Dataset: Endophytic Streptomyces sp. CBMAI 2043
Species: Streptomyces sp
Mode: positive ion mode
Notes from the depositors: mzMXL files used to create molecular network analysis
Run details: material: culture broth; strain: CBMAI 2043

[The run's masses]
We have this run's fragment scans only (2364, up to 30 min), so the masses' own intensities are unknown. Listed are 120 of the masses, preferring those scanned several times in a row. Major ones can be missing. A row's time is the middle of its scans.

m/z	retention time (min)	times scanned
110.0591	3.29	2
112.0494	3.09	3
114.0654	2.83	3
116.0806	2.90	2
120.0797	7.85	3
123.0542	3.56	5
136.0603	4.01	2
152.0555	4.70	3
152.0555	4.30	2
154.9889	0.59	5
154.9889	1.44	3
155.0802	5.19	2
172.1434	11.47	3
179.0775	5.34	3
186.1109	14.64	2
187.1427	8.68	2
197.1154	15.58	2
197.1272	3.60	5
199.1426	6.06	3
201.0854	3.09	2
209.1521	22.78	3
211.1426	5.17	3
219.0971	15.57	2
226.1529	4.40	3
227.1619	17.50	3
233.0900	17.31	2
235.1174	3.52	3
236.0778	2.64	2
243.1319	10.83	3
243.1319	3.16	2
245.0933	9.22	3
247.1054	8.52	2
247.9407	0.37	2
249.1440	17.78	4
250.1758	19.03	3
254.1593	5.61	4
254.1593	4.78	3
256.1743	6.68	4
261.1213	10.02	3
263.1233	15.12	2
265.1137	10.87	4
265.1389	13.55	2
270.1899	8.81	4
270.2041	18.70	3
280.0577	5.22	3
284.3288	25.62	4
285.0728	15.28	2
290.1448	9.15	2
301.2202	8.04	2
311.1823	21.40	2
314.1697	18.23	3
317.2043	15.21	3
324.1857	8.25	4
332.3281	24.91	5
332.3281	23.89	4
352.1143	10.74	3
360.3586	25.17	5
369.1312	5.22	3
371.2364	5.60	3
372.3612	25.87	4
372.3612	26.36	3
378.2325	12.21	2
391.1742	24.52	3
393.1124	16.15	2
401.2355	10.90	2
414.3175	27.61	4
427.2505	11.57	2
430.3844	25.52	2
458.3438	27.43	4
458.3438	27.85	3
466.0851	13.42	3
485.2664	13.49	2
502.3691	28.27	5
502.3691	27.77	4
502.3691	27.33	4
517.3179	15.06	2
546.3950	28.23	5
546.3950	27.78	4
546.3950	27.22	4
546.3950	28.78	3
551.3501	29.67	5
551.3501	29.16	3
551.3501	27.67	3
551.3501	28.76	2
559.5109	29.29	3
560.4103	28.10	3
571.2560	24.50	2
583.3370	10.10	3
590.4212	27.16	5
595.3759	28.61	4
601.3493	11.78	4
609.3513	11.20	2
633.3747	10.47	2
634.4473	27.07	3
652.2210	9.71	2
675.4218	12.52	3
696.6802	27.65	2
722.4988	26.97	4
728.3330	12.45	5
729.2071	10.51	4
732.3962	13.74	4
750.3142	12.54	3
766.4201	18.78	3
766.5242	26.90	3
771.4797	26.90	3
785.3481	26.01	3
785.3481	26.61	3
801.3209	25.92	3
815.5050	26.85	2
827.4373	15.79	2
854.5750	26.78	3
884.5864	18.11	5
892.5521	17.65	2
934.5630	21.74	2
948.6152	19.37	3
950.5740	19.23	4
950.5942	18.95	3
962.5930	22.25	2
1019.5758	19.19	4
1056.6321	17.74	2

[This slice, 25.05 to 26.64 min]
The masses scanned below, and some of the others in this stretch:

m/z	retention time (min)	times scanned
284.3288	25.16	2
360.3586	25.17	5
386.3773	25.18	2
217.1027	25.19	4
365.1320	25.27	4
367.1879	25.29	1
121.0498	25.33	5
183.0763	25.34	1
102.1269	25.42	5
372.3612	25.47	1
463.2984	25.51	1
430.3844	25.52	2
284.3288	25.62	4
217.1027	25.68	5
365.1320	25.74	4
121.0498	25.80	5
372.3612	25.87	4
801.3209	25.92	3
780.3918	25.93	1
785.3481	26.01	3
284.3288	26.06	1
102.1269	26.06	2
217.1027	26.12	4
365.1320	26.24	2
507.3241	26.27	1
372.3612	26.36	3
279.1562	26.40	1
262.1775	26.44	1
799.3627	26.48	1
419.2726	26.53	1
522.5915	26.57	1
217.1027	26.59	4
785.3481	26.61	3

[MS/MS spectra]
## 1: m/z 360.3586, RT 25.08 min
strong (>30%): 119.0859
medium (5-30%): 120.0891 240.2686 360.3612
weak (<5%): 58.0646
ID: [M]+ of C25H46N; a weak lead is (4-ethylphenyl)methyl-dimethyl-tetradecylazanium, CCCCCCCCCCCCCC[N+](C)(C)Cc1ccc(CC)cc1 or something close to it. Confidence 0.60.
Assigned peaks:
  m/z 360.3612 precursor
  m/z 240.2686 C16H34N+
  m/z 119.0859 C9H11+

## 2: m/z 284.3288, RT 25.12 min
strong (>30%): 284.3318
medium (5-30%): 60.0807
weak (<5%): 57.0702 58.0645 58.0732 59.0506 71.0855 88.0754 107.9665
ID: Likely formula C19H42N ([M]+, ion C19H42N+). Confidence 0.98.
Possible structures for C19H42N [M]+ (probability):
  17% cetrimonium, CCCCCCCCCCCCCCCC[N+](C)(C)C
  83% other
Assigned peaks:
  m/z 284.3318 precursor
  m/z 71.0855 C5H11+
  m/z 60.0807 C3H10N+
  m/z 58.0645 C3H8N+
  m/z 57.0702 C4H9+

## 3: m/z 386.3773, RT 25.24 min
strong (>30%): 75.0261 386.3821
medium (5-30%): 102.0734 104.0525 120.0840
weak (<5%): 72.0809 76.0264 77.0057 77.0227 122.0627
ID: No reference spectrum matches. Ranked ion formulas (unconfirmed): C24H52NS+ 0.08.

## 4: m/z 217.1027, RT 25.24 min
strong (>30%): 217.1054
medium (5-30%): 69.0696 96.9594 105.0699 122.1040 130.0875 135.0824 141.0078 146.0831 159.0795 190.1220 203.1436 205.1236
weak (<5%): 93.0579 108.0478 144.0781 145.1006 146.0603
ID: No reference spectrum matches. No confident formula. Small ions: 145.1006 C11H13+, 105.0699 C8H9+.

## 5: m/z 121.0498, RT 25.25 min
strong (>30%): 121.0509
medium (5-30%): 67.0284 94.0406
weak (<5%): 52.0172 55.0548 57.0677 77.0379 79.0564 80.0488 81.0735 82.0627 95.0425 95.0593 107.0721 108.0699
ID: Tentatively Purine, c1ncc2nc[nH]c2n1 (C5H4N4, [M+H]+). A better scan would help confirm this. Confidence 0.52.
Possible structures for C5H4N4 [M+H]+ (probability):
  52% Purine, c1ncc2nc[nH]c2n1
  10% 2,4,7,8-tetrazabicyclo[4.2.1]nona-1(8),2,4,6(9)-tetraene, C1=NC=Nc2cc1[nH]n2
  3% 2-(1H-azirin-2-yl)-1,3,5-triazine, C1=C(c2ncncn2)N1
  35% other
Assigned peaks:
  m/z 121.0509 precursor
  m/z 94.0406 C4H4N3+ (HCN lost)
  m/z 67.0284 C3H3N2+ (C2H2N2 lost)

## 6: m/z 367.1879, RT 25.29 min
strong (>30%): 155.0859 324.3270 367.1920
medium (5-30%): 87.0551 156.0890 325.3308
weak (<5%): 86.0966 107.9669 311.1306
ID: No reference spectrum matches. No confident formula. Small ions: 155.0859 C12H11+, 87.0551 C3H7N2O+.

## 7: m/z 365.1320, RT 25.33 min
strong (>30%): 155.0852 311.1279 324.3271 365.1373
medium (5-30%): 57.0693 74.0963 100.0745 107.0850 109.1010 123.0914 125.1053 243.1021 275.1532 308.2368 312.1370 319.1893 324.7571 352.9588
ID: Tentative composition C20H22NaO5+. A better scan would help confirm this. Confidence 0.74.
Assigned peaks:
  m/z 365.1373 precursor
  m/z 312.1370 C19H20O4+•
  m/z 311.1279 C19H19O4+ (CH3NaO lost)
  m/z 243.1021 C15H15O3+
  m/z 155.0852 C12H11+
  m/z 109.1010 C8H13+
  m/z 107.0850 C8H11+
  m/z 57.0693 C4H9+

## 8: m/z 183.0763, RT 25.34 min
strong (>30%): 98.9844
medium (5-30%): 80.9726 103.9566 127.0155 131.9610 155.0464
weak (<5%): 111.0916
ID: [M+H]+ of C6H15O4P; a weak lead is Triethyl phosphate, CCOP(=O)(OCC)OCC or something close to it. Confidence 0.62.
Possible structures for C6H15O4P [M+H]+ (probability):
  38% Triethyl phosphate, CCOP(=O)(OCC)OCC
  62% other
Assigned peaks:
  m/z 155.0464 C4H12O4P+ (C2H4 lost)
  m/z 127.0155 C2H8O4P+ (C4H8 lost)
  m/z 98.9844 H4O4P+ (C6H12 lost)

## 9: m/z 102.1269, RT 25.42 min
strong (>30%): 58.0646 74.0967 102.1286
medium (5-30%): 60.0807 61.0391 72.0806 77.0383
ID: Tentatively Triethylamine, CCN(CC)CC (C6H15N, [M+H]+). Confidence 0.63.
Possible structures for C6H15N [M+H]+ (probability):
  63% Triethylamine, CCN(CC)CC
  37% other
Assigned peaks:
  m/z 102.1286 precursor
  m/z 74.0967 C4H12N+ (C2H4 lost)
  m/z 72.0806 C4H10N+ (C2H6 lost)
  m/z 60.0807 C3H10N+ (C3H6 lost)
  m/z 58.0646 C3H8N+ (C3H8 lost)

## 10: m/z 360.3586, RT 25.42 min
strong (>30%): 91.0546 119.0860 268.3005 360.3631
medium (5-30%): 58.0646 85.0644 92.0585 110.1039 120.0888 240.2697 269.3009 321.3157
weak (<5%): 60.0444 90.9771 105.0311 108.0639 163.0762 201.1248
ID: Composition C25H46N+; not identified further. Confidence 0.99.
Assigned peaks:
  m/z 360.3631 precursor
  m/z 268.3005 C18H38N+ (C7H8 lost)
  m/z 240.2697 C16H34N+
  m/z 119.0860 C9H11+
  m/z 91.0546 C7H7+
  m/z 58.0646 C3H8N+

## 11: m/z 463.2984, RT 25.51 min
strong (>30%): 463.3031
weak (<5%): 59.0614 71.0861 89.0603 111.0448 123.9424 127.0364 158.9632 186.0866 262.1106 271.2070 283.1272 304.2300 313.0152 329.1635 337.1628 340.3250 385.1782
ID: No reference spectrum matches. No confident formula. Small ions: 111.0448 C6H7O2+, 89.0603 C4H9O2+, 71.0861 C5H11+.

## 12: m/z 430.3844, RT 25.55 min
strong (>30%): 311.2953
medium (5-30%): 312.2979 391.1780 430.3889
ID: [M]+ of C25H52NO4; a weak lead is bis(2-hydroxyethyl)-methyl-(2-octadecanoyloxyethyl)azanium, CCCCCCCCCCCCCCCCCC(=O)OCC[N+](C)(CCO)CCO or something close to it. Confidence 0.62.
Assigned peaks:
  m/z 430.3889 precursor
  m/z 311.2953 C20H39O2+

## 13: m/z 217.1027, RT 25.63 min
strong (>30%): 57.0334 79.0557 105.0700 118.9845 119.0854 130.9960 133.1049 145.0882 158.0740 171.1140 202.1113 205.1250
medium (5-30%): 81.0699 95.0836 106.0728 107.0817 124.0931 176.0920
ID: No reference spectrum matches. No confident formula. Small ions: 119.0854 C9H11+, 107.0817 C3H11N2O2+, 105.0700 C8H9+, 81.0699 C6H9+.

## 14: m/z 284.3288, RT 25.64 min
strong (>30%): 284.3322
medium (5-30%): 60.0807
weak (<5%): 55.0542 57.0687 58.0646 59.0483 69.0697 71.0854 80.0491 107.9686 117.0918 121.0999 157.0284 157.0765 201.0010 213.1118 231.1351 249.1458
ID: Composition C19H42N+; not identified further. A better scan would help confirm this. Confidence 0.97.
Assigned peaks:
  m/z 284.3322 precursor
  m/z 71.0854 C5H11+
  m/z 69.0697 C5H9+
  m/z 60.0807 C3H10N+
  m/z 58.0646 C3H8N+
  m/z 55.0542 C4H7+

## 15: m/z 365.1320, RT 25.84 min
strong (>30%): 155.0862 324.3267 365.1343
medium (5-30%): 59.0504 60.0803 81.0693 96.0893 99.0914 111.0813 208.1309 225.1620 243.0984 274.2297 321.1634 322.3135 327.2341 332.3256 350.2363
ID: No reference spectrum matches. No confident formula. Small ions: 155.0862 C12H11+, 111.0813 C7H11O+, 99.0914 C5H11N2+, 81.0693 C6H9+, 60.0803 C3H10N+.

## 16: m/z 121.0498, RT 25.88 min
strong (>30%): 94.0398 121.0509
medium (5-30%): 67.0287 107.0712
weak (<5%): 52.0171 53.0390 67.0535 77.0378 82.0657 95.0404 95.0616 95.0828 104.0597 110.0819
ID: Tentatively Purine, c1ncc2nc[nH]c2n1 (C5H4N4, [M+H]+). Confidence 0.67.
Possible structures for C5H4N4 [M+H]+ (probability):
  67% Purine, c1ncc2nc[nH]c2n1
  3% 2,4,7,8-tetrazabicyclo[4.2.1]nona-1(8),2,4,6(9)-tetraene, C1=NC=Nc2cc1[nH]n2
  30% other
Assigned peaks:
  m/z 121.0509 precursor
  m/z 94.0398 C4H4N3+ (HCN lost)
  m/z 67.0287 C3H3N2+ (C2H2N2 lost)

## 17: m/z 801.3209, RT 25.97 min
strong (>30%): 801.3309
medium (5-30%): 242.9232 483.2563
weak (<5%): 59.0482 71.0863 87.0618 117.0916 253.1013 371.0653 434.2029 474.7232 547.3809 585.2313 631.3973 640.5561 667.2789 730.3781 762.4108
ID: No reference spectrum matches. No confident formula. Small ions: 117.0916 C6H13O2+, 71.0863 C5H11+.

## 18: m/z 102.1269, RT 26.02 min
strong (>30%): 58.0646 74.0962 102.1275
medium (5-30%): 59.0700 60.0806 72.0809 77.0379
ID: Tentatively Triethylamine, CCN(CC)CC (C6H15N, [M+H]+). Confidence 0.63.
Possible structures for C6H15N [M+H]+ (probability):
  63% Triethylamine, CCN(CC)CC
  37% other
Assigned peaks:
  m/z 102.1275 precursor
  m/z 74.0962 C4H12N+ (C2H4 lost)
  m/z 72.0809 C4H10N+ (C2H6 lost)
  m/z 60.0806 C3H10N+ (C3H6 lost)
  m/z 58.0646 C3H8N+ (C3H8 lost)

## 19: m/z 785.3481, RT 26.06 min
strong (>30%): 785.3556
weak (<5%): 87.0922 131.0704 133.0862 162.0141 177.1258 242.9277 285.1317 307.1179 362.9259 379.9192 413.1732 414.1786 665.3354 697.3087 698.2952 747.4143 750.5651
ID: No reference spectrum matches. No confident formula. Small ions: 133.0862 C6H13O3+, 131.0704 C6H11O3+, 87.0922 C4H11N2+.

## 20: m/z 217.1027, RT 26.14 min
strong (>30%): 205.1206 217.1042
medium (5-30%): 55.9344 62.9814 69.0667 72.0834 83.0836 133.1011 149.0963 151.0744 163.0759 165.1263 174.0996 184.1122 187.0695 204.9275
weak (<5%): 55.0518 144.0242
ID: Tentative composition C8H18NaO5+. The call may need more than this one scan.

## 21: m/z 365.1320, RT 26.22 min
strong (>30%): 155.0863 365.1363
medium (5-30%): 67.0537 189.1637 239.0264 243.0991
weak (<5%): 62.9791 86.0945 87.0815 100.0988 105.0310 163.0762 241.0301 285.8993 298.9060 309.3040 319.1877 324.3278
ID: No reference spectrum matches. Ranked ion formulas (unconfirmed): C17H21N2O7+ 0.18. Small ions: 155.0863 C12H11+, 67.0537 C5H7+.

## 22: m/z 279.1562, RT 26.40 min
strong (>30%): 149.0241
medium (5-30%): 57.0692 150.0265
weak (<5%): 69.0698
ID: [M+H]+ of C16H22O4; a weak lead is Dibutyl phthalate, CCCCOC(=O)c1ccccc1C(=O)OCCCC or something close to it. Confidence 0.66.
Assigned peaks:
  m/z 149.0241 C8H5O3+
  m/z 57.0692 C4H9+

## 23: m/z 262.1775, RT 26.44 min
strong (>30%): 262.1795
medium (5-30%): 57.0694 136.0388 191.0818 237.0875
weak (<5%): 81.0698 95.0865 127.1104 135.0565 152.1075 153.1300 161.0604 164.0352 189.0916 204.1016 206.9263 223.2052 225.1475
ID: Likely formula C16H23NO2 ([M+H]+, ion C16H24NO2+). Confidence 0.70.
Assigned peaks:
  m/z 262.1795 precursor
  m/z 204.1016 C12H14NO2+ (C4H10 lost)
  m/z 189.0916 C12H13O2+ (C4H11N lost)
  m/z 161.0604 C10H9O2+
  m/z 152.1075 C9H14NO+
  m/z 136.0388 C7H6NO2+
  m/z 95.0865 C7H11+
  m/z 81.0698 C6H9+
  m/z 57.0694 C4H9+

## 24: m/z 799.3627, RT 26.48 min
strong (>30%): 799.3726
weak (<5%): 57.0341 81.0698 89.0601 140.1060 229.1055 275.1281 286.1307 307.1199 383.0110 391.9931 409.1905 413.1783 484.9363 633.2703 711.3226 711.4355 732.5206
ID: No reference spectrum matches. No confident formula. Small ions: 89.0601 C4H9O2+, 81.0698 C6H9+, 57.0341 C3H5O+.

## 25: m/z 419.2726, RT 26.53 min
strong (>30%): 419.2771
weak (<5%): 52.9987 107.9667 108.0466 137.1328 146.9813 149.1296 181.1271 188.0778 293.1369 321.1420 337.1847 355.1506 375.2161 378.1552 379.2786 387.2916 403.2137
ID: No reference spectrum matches. No confident formula. Small ions: 137.1328 C10H17+.

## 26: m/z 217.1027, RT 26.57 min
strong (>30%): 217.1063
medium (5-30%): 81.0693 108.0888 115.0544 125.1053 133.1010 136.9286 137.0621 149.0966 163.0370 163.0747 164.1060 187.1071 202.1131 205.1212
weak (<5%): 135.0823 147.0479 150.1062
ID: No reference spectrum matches. No confident formula. Small ions: 133.1010 C10H13+, 81.0693 C6H9+.

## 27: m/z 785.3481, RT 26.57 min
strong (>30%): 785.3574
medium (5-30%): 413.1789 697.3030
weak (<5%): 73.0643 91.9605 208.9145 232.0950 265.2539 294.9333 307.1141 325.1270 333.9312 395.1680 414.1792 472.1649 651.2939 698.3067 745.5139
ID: Likely formula C36H58O17 ([M+Na]+, ion C36H58NaO17+). Confidence 0.75.
Possible structures for C36H58O17 [M+Na]+ (probability):
  27% CC(C)C(=O)OCC1(OC2OC(CO)C(OC(=O)C(C)C)C(OC(=O)C(C)C)C2OC(=O)C(C)C)OC(CO)C(OC(=O)C(C)C)C1OC(=O)C(C)C
  12% CCCC(=O)OCC1(OC2OC(CO)C(OC(=O)CCC)C(OC(=O)CCC)C2OC(=O)CCC)OC(CO)C(OC(=O)CCC)C1OC(=O)CCC
  3% CC(C)C(=O)OCC1OC(OC2(COC(=O)C(C)C)OC(COC(=O)C(C)C)C(O)C2OC(=O)C(C)C)C(OC(=O)C(C)C)C(OC(=O)C(C)C)C1O (in silico)
  58% other
Assigned peaks:
  m/z 785.3574 precursor
  m/z 697.3030 C32H50NaO15+ (C4H8O2 lost)
  m/z 413.1789 C18H30NaO9+
  m/z 395.1680 C18H28NaO8+
  m/z 307.1141 C14H20NaO6+
  m/z 265.2539 C18H33O+
  m/z 73.0643 C4H9O+

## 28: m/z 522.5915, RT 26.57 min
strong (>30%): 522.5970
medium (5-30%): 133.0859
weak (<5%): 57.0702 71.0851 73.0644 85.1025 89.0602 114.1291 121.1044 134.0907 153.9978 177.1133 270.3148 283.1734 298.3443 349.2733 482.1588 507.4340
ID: Tentative composition C36H76N+.

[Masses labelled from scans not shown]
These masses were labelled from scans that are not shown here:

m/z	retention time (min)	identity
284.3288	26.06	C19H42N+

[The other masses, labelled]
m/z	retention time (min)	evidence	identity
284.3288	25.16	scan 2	probably C19H42N [M]+
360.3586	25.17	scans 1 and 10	tentatively (4-ethylphenyl)methyl-dimethyl-tetradecylazanium or an isomer, C25H46N [M]+, usually a lab contaminant
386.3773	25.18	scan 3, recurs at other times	unknown (perhaps background, or a peak's tail)
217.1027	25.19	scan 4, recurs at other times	unknown (perhaps background, or a peak's tail)
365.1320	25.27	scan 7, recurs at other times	tentatively C20H22NaO5+ (perhaps background, or a peak's tail)
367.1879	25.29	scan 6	unknown
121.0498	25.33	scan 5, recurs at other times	tentatively Purine, C5H4N4 [M+H]+ (perhaps background, or a peak's tail)
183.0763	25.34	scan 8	tentatively Triethyl phosphate or an isomer, C6H15O4P [M+H]+, usually a lab contaminant
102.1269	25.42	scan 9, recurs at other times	tentatively Triethylamine, C6H15N [M+H]+, usually a lab contaminant (perhaps background, or a peak's tail)
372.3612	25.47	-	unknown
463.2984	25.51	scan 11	unknown
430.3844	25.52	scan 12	tentatively bis(2-hydroxyethyl)-methyl-(2-octadecanoyloxyethyl)azanium or an isomer, C25H52NO4 [M]+, usually a lab contaminant
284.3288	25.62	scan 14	probably C19H42N+
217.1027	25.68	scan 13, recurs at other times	unknown (perhaps background, or a peak's tail)
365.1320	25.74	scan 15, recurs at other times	unknown (perhaps background, or a peak's tail)
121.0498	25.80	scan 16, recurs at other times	tentatively Purine, C5H4N4 [M+H]+ (perhaps background, or a peak's tail)
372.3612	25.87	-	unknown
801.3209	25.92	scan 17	unknown
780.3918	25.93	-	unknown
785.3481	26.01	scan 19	unknown
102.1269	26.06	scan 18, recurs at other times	tentatively Triethylamine, C6H15N [M+H]+, usually a lab contaminant (perhaps background, or a peak's tail)
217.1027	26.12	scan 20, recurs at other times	tentatively C8H18NaO5+ (perhaps background, or a peak's tail)
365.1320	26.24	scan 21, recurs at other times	unknown (perhaps background, or a peak's tail)
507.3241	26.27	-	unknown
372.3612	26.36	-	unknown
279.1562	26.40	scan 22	tentatively Dibutyl phthalate or an isomer, C16H22O4 [M+H]+, usually a lab contaminant
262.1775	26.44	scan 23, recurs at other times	probably C16H23NO2 [M+H]+ (perhaps background, or a peak's tail)
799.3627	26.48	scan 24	unknown
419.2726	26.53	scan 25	unknown
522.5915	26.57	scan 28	tentatively C36H76N+
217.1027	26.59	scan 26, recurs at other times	unknown (perhaps background, or a peak's tail)
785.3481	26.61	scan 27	probably C36H58O17 [M+Na]+